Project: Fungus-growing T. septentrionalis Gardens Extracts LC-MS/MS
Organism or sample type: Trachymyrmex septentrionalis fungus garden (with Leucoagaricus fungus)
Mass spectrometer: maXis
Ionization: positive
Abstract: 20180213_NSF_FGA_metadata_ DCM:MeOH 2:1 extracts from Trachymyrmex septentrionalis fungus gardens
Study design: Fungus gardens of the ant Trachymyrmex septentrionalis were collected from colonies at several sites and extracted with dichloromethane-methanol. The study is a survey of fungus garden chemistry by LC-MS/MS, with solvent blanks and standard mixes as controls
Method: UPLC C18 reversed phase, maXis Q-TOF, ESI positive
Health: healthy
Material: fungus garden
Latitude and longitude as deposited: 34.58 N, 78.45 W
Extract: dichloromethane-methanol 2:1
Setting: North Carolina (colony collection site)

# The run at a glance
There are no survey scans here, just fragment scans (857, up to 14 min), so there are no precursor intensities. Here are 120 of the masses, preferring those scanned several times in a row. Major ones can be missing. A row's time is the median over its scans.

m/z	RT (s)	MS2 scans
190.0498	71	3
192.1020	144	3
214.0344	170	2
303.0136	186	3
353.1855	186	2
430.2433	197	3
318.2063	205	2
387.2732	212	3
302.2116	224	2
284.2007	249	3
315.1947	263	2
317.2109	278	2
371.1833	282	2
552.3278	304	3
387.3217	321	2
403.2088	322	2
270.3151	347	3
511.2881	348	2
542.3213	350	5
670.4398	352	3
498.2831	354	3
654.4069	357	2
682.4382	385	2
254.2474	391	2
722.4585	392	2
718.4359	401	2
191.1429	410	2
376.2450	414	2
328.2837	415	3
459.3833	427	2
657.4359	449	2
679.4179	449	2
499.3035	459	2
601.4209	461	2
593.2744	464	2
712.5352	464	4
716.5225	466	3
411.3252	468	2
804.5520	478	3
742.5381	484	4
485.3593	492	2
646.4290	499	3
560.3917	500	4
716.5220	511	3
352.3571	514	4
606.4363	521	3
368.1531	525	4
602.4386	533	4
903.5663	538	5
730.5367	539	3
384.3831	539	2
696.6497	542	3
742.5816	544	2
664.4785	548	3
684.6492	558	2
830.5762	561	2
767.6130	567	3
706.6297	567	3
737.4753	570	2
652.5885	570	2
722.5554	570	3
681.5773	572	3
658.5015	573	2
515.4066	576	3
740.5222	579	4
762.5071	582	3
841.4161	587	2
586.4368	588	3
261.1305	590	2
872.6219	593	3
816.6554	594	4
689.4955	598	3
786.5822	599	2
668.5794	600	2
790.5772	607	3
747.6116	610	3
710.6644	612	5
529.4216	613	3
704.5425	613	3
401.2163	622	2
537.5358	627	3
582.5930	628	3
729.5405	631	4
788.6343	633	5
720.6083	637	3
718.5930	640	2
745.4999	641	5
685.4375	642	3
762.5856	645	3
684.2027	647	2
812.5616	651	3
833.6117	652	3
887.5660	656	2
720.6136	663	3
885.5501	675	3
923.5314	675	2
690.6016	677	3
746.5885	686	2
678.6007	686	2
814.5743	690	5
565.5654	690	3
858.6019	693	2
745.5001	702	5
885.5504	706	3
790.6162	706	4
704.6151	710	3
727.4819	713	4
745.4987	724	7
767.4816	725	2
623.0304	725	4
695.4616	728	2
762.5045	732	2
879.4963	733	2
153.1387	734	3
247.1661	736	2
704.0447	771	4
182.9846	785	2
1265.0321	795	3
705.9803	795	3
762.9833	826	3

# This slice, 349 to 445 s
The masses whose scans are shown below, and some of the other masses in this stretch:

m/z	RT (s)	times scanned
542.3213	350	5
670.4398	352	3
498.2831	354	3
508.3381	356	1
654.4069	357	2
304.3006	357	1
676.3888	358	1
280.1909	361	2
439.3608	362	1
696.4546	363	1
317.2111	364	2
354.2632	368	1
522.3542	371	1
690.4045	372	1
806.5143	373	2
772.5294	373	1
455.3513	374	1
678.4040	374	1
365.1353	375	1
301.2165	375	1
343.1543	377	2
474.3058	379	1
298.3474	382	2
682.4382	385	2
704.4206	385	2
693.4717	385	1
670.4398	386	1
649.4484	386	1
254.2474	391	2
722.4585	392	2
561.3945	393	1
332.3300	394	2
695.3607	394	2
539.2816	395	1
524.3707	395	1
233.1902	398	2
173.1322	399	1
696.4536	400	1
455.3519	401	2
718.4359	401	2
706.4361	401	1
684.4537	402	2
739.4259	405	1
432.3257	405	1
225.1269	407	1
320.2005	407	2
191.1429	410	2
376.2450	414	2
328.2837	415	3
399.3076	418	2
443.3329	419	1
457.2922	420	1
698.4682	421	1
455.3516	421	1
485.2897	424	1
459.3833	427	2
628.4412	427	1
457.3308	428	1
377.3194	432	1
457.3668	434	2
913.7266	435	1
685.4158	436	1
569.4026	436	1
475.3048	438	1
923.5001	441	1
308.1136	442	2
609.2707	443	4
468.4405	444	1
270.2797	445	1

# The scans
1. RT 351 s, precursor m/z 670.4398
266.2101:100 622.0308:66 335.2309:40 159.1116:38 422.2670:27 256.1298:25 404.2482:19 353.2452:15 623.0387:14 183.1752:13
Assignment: C33H60N5O9+; most likely C33H59N5O9 as [M+H]+. No structure assigned. Estimated probability 0.75.
Assigned peaks:
m/z 183.1752 C12H23O+
m/z 256.1298 C11H18N3O4+
m/z 404.2482 C17H34N5O6+
m/z 422.2670 C22H36N3O5+
Structure candidates for C33H59N5O9 [M+H]+, most likely first:
Stephensiolide I, CCCCCCCCCCCC(=O)NC1C(=O)NC(CO)C(=O)NC(CO)C(=O)NC(C(C)C)C(=O)NC(C(C)CC)C(=O)OC1C 38%
something else 62%

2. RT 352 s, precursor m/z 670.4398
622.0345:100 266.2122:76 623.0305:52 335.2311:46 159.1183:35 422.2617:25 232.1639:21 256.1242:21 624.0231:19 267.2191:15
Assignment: Tentative composition C33H60N5O9+.

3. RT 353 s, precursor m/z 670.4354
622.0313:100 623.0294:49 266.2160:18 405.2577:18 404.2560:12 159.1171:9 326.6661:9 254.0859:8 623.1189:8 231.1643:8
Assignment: Tentative composition C33H60N5O9+. A better scan would help confirm this. Much of the strong signal is not assigned to this ion.

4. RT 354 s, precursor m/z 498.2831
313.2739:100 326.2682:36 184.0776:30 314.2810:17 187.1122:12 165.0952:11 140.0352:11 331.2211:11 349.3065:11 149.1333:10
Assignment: A weak lead: LPS 16:0, C22H44NO9P, [M+H]+. Estimated probability 0.58.
Assigned peaks:
m/z 140.0352 C6H6NO3+
m/z 149.1333 C11H17+
m/z 187.1122 C13H15O+
m/z 313.2739 C19H37O3+
m/z 326.2682 C19H36NO3+

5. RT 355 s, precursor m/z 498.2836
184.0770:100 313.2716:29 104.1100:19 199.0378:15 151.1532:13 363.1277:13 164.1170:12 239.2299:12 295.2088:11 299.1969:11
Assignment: A weak lead: LPS 16:0, C22H44NO9P, [M+H]+. A better scan would help confirm this. Estimated probability 0.67.
Assigned peaks:
m/z 184.0770 C12H10NO+
m/z 299.1969 C13H32O5P+
m/z 313.2716 C19H37O3+

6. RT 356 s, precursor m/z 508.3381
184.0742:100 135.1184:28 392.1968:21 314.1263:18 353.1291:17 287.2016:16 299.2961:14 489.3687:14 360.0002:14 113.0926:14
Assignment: Tentative composition C25H51NO7P+.

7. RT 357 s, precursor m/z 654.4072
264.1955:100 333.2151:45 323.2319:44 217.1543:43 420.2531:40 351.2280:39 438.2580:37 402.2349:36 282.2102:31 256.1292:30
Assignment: C32H56N5O9+; most likely C32H55N5O9 as [M+H]+. No structure assigned. Estimated probability 0.75.
Assigned peaks:
m/z 217.1543 C10H21N2O3+
m/z 256.1292 C11H18N3O4+
m/z 264.1955 C16H26NO2+
m/z 282.2102 C19H26N2+•
m/z 323.2319 C18H31N2O3+
m/z 351.2280 C19H31N2O4+
m/z 402.2349 C17H32N5O6+
m/z 420.2531 C24H36O6+•
Structure candidates for C32H55N5O9 [M+H]+, most likely first:
Stephensiolide E, CCCCCCC=CCCCC(=O)NC1C(=O)NC(CO)C(=O)NC(CO)C(=O)NC(C(C)C)C(=O)NC(C(C)C)C(=O)OC1C 44%
something else 56%

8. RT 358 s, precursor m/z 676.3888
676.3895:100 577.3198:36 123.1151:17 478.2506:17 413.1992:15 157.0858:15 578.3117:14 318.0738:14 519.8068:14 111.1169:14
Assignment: Elutes with scan 7, and the two masses fit one molecule, C32H55N5O9, as [M+H]+ there and [M+Na]+ here. That would make the ion C32H55N5NaO9+.
Assigned peaks:
m/z 111.1169 C8H15+
m/z 157.0858 C8H13O3+
m/z 413.1992 C16H30N4NaO7+
m/z 578.3117 C29H44N3O9+
m/z 676.3895 C32H55N5NaO9+ (precursor)

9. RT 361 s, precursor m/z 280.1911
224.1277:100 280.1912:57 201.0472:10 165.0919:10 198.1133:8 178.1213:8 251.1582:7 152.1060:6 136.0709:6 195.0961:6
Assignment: C16H26NO3+; most likely C16H25NO3 as [M+H]+. No structure assigned. Estimated probability 0.97.
Assigned peaks:
m/z 152.1060 C9H14NO+
m/z 165.0919 C10H13O2+
m/z 198.1133 C10H16NO3+
m/z 224.1277 C12H18NO3+
m/z 280.1912 C16H26NO3+ (precursor)
Structure candidates for C16H25NO3 [M+H]+, most likely first:
Axomadol, COc1cccc(C2(O)CC(O)CCC2CN(C)C)c1 43%
something else 57%

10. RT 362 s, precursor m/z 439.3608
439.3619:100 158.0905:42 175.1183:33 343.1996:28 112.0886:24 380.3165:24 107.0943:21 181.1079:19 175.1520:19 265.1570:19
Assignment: Unknown.

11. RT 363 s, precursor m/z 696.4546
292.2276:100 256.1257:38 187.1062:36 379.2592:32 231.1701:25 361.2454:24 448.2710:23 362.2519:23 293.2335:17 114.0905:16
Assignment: Tentative composition C35H62N5O9+. Estimated probability 0.58.
Assigned peaks:
m/z 114.0905 C6H12NO+
m/z 231.1701 C11H23N2O3+
m/z 256.1257 C6H18N5O6+
m/z 292.2276 C18H30NO2+
m/z 361.2454 C16H33N4O5+
m/z 362.2519 C18H36NO6+
m/z 379.2592 C21H35N2O4+
m/z 448.2710 C25H38NO6+
Structure candidates for C35H61N5O9 [M+H]+, most likely first:
Stephensiolide J, CCCCCCCCC=CCCCC(=O)NC1C(=O)NC(CO)C(=O)NC(CO)C(=O)NC(C(C)C)C(=O)NC(C(C)CC)C(=O)OC1C 31%
something else 69%

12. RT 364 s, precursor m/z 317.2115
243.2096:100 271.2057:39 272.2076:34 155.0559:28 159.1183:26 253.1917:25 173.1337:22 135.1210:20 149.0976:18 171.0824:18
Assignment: C20H29O3+; most likely C20H28O3 as [M+H]+. No structure assigned. Much of the strong signal is not assigned to this ion.

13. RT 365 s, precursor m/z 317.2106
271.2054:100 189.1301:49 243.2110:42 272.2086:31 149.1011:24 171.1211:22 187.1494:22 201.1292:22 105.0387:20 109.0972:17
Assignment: C20H29O3+; most likely C20H28O3 as [M+H]+. No structure assigned. Much of the strong signal is not assigned to this ion.

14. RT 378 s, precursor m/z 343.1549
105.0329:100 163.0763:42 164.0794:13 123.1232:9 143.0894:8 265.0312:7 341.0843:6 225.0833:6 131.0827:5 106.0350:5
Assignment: Tentatively Di(propylene glycol) dibenzoate, CC(COCC(C)OC(=O)c1ccccc1)OC(=O)c1ccccc1 (C20H22O5, [M+H]+). A better scan would help confirm this. Estimated probability 0.57.
Assigned peaks:
m/z 105.0329 C7H5O+
m/z 163.0763 C10H11O2+
Structure candidates for C20H22O5 [M+H]+, most likely first:
Di(propylene glycol) dibenzoate, CC(COCC(C)OC(=O)c1ccccc1)OC(=O)c1ccccc1 57%
2-(2-benzoyloxypropoxy)propyl benzoate, CC(COC(=O)c1ccccc1)OCC(C)OC(=O)c1ccccc1 13%
3-(3-benzoyloxypropoxy)propyl benzoate, O=C(OCCCOCCCOC(=O)c1ccccc1)c1ccccc1 10%
2-(1-benzoyloxypropan-2-yloxy)propyl benzoate, CC(COC(=O)c1ccccc1)OC(C)COC(=O)c1ccccc1 5%
something else 15%

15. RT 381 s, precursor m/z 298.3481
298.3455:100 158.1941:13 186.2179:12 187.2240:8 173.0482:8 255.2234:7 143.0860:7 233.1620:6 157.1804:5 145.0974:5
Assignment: Tentative composition C20H44N+. A better scan would help confirm this.

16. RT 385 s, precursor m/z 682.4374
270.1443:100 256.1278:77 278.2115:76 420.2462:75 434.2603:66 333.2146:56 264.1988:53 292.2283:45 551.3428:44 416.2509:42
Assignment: Tentative composition C34H60N5O9+. Estimated probability 0.60.
Assigned peaks:
m/z 256.1278 C11H18N3O4+
m/z 270.1443 C12H20N3O4+
m/z 278.2115 C17H28NO2+
m/z 292.2283 C18H30NO2+
m/z 333.2146 C14H29N4O5+
m/z 416.2509 C18H34N5O6+
m/z 420.2462 C17H34N5O7+
m/z 434.2603 C18H36N5O7+
m/z 551.3428 C28H47N4O7+
Structure candidates for C34H59N5O9 [M+H]+, most likely first:
Stephensiolide H, CCCCCCCC=CCCCC(=O)NC1C(=O)NC(CO)C(=O)NC(CO)C(=O)NC(C(C)C)C(=O)NC(C(C)CC)C(=O)OC1C 38%
something else 62%

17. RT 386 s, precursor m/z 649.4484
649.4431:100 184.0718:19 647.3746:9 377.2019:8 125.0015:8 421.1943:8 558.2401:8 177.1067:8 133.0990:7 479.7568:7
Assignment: No annotation.

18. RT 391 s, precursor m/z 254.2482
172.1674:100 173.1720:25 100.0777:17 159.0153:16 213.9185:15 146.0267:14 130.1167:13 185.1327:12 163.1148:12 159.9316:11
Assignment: Composition C16H32NO+; not identified further. A better scan would help confirm this. Much of the strong signal is not assigned to this ion.

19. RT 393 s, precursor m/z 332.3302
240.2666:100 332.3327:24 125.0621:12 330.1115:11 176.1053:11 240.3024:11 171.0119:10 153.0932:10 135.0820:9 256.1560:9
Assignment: Composition C23H42N+; not identified further.

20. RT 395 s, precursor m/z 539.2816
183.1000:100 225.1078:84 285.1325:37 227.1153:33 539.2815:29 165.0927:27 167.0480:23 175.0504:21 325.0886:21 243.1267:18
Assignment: No confident match or formula.

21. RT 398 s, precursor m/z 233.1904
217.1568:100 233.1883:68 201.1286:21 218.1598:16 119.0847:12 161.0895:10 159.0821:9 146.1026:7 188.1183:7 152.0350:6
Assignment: Composition C16H25O+; not identified further. A better scan would help confirm this.

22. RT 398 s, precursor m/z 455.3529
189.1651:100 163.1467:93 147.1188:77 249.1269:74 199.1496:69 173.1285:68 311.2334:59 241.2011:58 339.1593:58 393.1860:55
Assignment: Composition C30H47O3+; not identified further. A better scan would help confirm this. Much of the strong signal is not assigned to this ion.

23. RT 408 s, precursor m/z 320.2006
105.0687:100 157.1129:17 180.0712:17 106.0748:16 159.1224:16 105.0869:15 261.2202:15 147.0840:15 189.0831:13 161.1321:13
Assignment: Composition C22H26NO+; not identified further. A better scan would help confirm this.

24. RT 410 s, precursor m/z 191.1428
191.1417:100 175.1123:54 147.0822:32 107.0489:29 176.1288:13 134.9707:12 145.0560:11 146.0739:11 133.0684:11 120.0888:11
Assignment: C13H19O+; most likely C13H18O as [M+H]+. No structure assigned.

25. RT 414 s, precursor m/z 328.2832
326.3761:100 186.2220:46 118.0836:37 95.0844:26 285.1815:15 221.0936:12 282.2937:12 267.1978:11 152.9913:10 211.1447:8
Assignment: Composition C19H38NO3+; not identified further. A better scan would help confirm this. Much of the strong signal is not assigned to this ion.

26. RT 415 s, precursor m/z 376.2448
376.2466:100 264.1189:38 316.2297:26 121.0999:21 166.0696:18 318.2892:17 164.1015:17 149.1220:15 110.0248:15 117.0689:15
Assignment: Tentative composition C20H35NNaO4+. A better scan would help confirm this.

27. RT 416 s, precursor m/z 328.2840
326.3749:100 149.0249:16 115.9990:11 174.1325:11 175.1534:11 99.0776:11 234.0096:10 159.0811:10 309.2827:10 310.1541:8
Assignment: Tentative composition C19H38NO3+. Much of the strong signal is not assigned to this ion.

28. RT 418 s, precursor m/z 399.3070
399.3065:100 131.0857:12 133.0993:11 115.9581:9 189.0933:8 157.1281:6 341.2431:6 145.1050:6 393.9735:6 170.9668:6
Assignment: Small ions: 131.0857 C10H11+.

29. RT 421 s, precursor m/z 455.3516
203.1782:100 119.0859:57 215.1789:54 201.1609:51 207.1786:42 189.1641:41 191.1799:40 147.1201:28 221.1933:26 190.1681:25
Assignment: Composition C30H47O3+; not identified further. Much of the strong signal is not assigned to this ion.

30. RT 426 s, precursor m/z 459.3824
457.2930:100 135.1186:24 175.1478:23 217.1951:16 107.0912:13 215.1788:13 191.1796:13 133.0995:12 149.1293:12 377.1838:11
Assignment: Composition C30H51O3+; not identified further.

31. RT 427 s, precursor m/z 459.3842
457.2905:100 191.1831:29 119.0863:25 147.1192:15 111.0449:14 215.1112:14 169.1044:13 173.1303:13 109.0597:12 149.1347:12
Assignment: Composition C30H51O3+; not identified further. A better scan would help confirm this. Much of the strong signal is not assigned to this ion.

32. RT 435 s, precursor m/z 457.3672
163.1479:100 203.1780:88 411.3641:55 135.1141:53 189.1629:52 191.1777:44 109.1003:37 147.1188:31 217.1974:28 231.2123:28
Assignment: Likely Oleanolic acid, CC1(C)CCC2(C(=O)O)CCC3(C)C(=CCC4C5(C)CCC(O)C(C)(C)C5CCC43C)C2C1 or a close isomer (C30H48O3, [M+H]+). A better scan would help confirm this. Estimated probability 0.75.
Assigned peaks:
m/z 109.1003 C8H13+
m/z 163.1479 C12H19+
m/z 189.1629 C14H21+
m/z 203.1780 C15H23+
m/z 231.2123 C17H27+
m/z 411.3641 C29H47O+
Structure candidates for C30H48O3 [M+H]+, most likely first:
Oleanolic acid, CC1(C)CCC2(C(=O)O)CCC3(C)C(=CCC4C5(C)CCC(O)C(C)(C)C5CCC43C)C2C1 32%
Ursolic acid, CC1CCC2(C(=O)O)CCC3(C)C(=CCC4C5(C)CCC(O)C(C)(C)C5CCC43C)C2C1C 15%
Betulinic Acid, C=C(C)C1CCC2(C(=O)O)CCC3(C)C(CCC4C5(C)CCC(O)C(C)(C)C5CCC43C)C12 11%
CC1CCC2(OC=O)CCC3(C)C(=CCC4C5(C)CCC(O)C(C)(C)C5CCC43C)C2C1C 7%
CC1CCC2(C(=O)O)CCC3(C)C(=CCC4C5(C)CC(O)CC(C)(C)C5CCC43C)C2C1C 4%
something else 31%

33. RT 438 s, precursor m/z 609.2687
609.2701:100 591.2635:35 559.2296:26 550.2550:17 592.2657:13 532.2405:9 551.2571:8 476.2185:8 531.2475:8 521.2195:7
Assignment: Tentative composition C35H37N4O6+. Estimated probability 0.54.
Assigned peaks:
m/z 476.2185 C27H30N3O5+
m/z 521.2195 C31H29N4O4+
m/z 531.2475 C31H35N2O6+
m/z 532.2405 C30H34N3O6+
m/z 591.2635 C35H35N4O5+
m/z 609.2701 C35H37N4O6+ (precursor)

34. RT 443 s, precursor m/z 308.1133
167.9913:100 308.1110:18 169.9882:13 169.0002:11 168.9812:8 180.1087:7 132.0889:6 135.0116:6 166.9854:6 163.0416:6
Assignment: Reads as metal adduct ion. Estimated probability 0.52.

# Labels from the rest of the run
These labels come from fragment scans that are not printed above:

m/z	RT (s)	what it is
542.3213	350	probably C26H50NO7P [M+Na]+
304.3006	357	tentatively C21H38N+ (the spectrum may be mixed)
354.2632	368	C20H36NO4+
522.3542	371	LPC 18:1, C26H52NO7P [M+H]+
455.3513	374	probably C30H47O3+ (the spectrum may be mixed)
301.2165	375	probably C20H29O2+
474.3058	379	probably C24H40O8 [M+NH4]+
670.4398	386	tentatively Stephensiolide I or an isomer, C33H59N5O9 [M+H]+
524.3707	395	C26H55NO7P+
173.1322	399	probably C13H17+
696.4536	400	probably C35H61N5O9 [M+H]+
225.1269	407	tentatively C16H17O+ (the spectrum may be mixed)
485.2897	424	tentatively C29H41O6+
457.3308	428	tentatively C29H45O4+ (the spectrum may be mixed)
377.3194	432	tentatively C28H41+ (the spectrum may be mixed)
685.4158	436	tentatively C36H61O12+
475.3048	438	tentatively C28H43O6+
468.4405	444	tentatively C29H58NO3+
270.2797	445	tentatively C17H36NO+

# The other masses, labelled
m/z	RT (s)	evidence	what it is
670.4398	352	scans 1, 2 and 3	probably C33H59N5O9 [M+H]+
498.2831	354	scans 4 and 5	tentatively LPS 16:0, C22H44NO9P [M+H]+
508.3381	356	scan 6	tentatively C25H51NO7P+
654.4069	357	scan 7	probably C32H55N5O9 [M+H]+
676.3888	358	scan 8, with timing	probably [M+Na]+ of the molecule that gives 654.4069 (C32H55N5O9)
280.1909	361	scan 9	probably C16H25NO3 [M+H]+
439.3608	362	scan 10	not assigned
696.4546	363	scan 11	tentatively C35H62N5O9+
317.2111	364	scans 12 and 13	probably C20H28O3 [M+H]+ (the spectrum may be mixed)
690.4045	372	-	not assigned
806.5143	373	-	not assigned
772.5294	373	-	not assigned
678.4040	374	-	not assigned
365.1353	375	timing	probably [M+Na]+ of the molecule that gives 343.1543 (tentatively Di(propylene glycol) dibenzoate), usually a lab contaminant
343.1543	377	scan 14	tentatively Di(propylene glycol) dibenzoate, C20H22O5 [M+H]+, usually a lab contaminant
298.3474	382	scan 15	tentatively C20H44N+
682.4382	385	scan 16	tentatively C34H60N5O9+
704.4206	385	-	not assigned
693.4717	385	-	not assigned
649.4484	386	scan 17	not assigned
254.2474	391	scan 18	probably C16H32NO+ (the spectrum may be mixed)
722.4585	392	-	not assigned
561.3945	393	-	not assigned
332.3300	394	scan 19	probably C23H42N+
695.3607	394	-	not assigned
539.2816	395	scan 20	not assigned
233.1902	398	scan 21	probably C16H25O+
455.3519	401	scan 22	probably C30H47O3+ (the spectrum may be mixed)
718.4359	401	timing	probably [M+Na]+ of the molecule that gives 696.4536 (C35H61N5O9)
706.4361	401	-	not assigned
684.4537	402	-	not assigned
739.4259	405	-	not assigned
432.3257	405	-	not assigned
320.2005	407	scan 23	probably C22H26NO+
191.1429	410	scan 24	probably C13H18O [M+H]+
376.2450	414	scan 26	tentatively C20H35NNaO4+
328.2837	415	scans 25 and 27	probably C19H38NO3+ (the spectrum may be mixed)
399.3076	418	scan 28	not assigned
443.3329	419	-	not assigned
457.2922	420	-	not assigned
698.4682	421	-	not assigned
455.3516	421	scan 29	probably C30H47O3+ (the spectrum may be mixed)
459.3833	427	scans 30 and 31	probably C30H51O3+
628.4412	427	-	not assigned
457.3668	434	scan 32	likely Oleanolic acid or an isomer, C30H48O3 [M+H]+
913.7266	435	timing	probably [2M+H]+ of the molecule that gives 457.3668 (likely Oleanolic acid or an isomer)
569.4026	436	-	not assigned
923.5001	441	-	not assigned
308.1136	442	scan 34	probably a metal adduct ion
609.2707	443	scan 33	tentatively C35H37N4O6+

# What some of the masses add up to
- At 357 s, 2 masses probably come from one molecule, C32H55N5O9: 654.4069 [M+H]+ and 676.3888 [M+Na]+.
- At 377 s, 2 masses probably come from one molecule, tentatively Di(propylene glycol) dibenzoate (C20H22O5), usually a lab contaminant: 343.1543 [M+H]+ and 365.1353 [M+Na]+.
- At 400 s, 2 masses probably come from one molecule, C35H61N5O9: 696.4536 [M+H]+ and 718.4359 [M+Na]+.
- At 434 s, 2 masses probably come from one molecule, likely Oleanolic acid or an isomer (C30H48O3): 457.3668 [M+H]+ and 913.7266 [2M+H]+.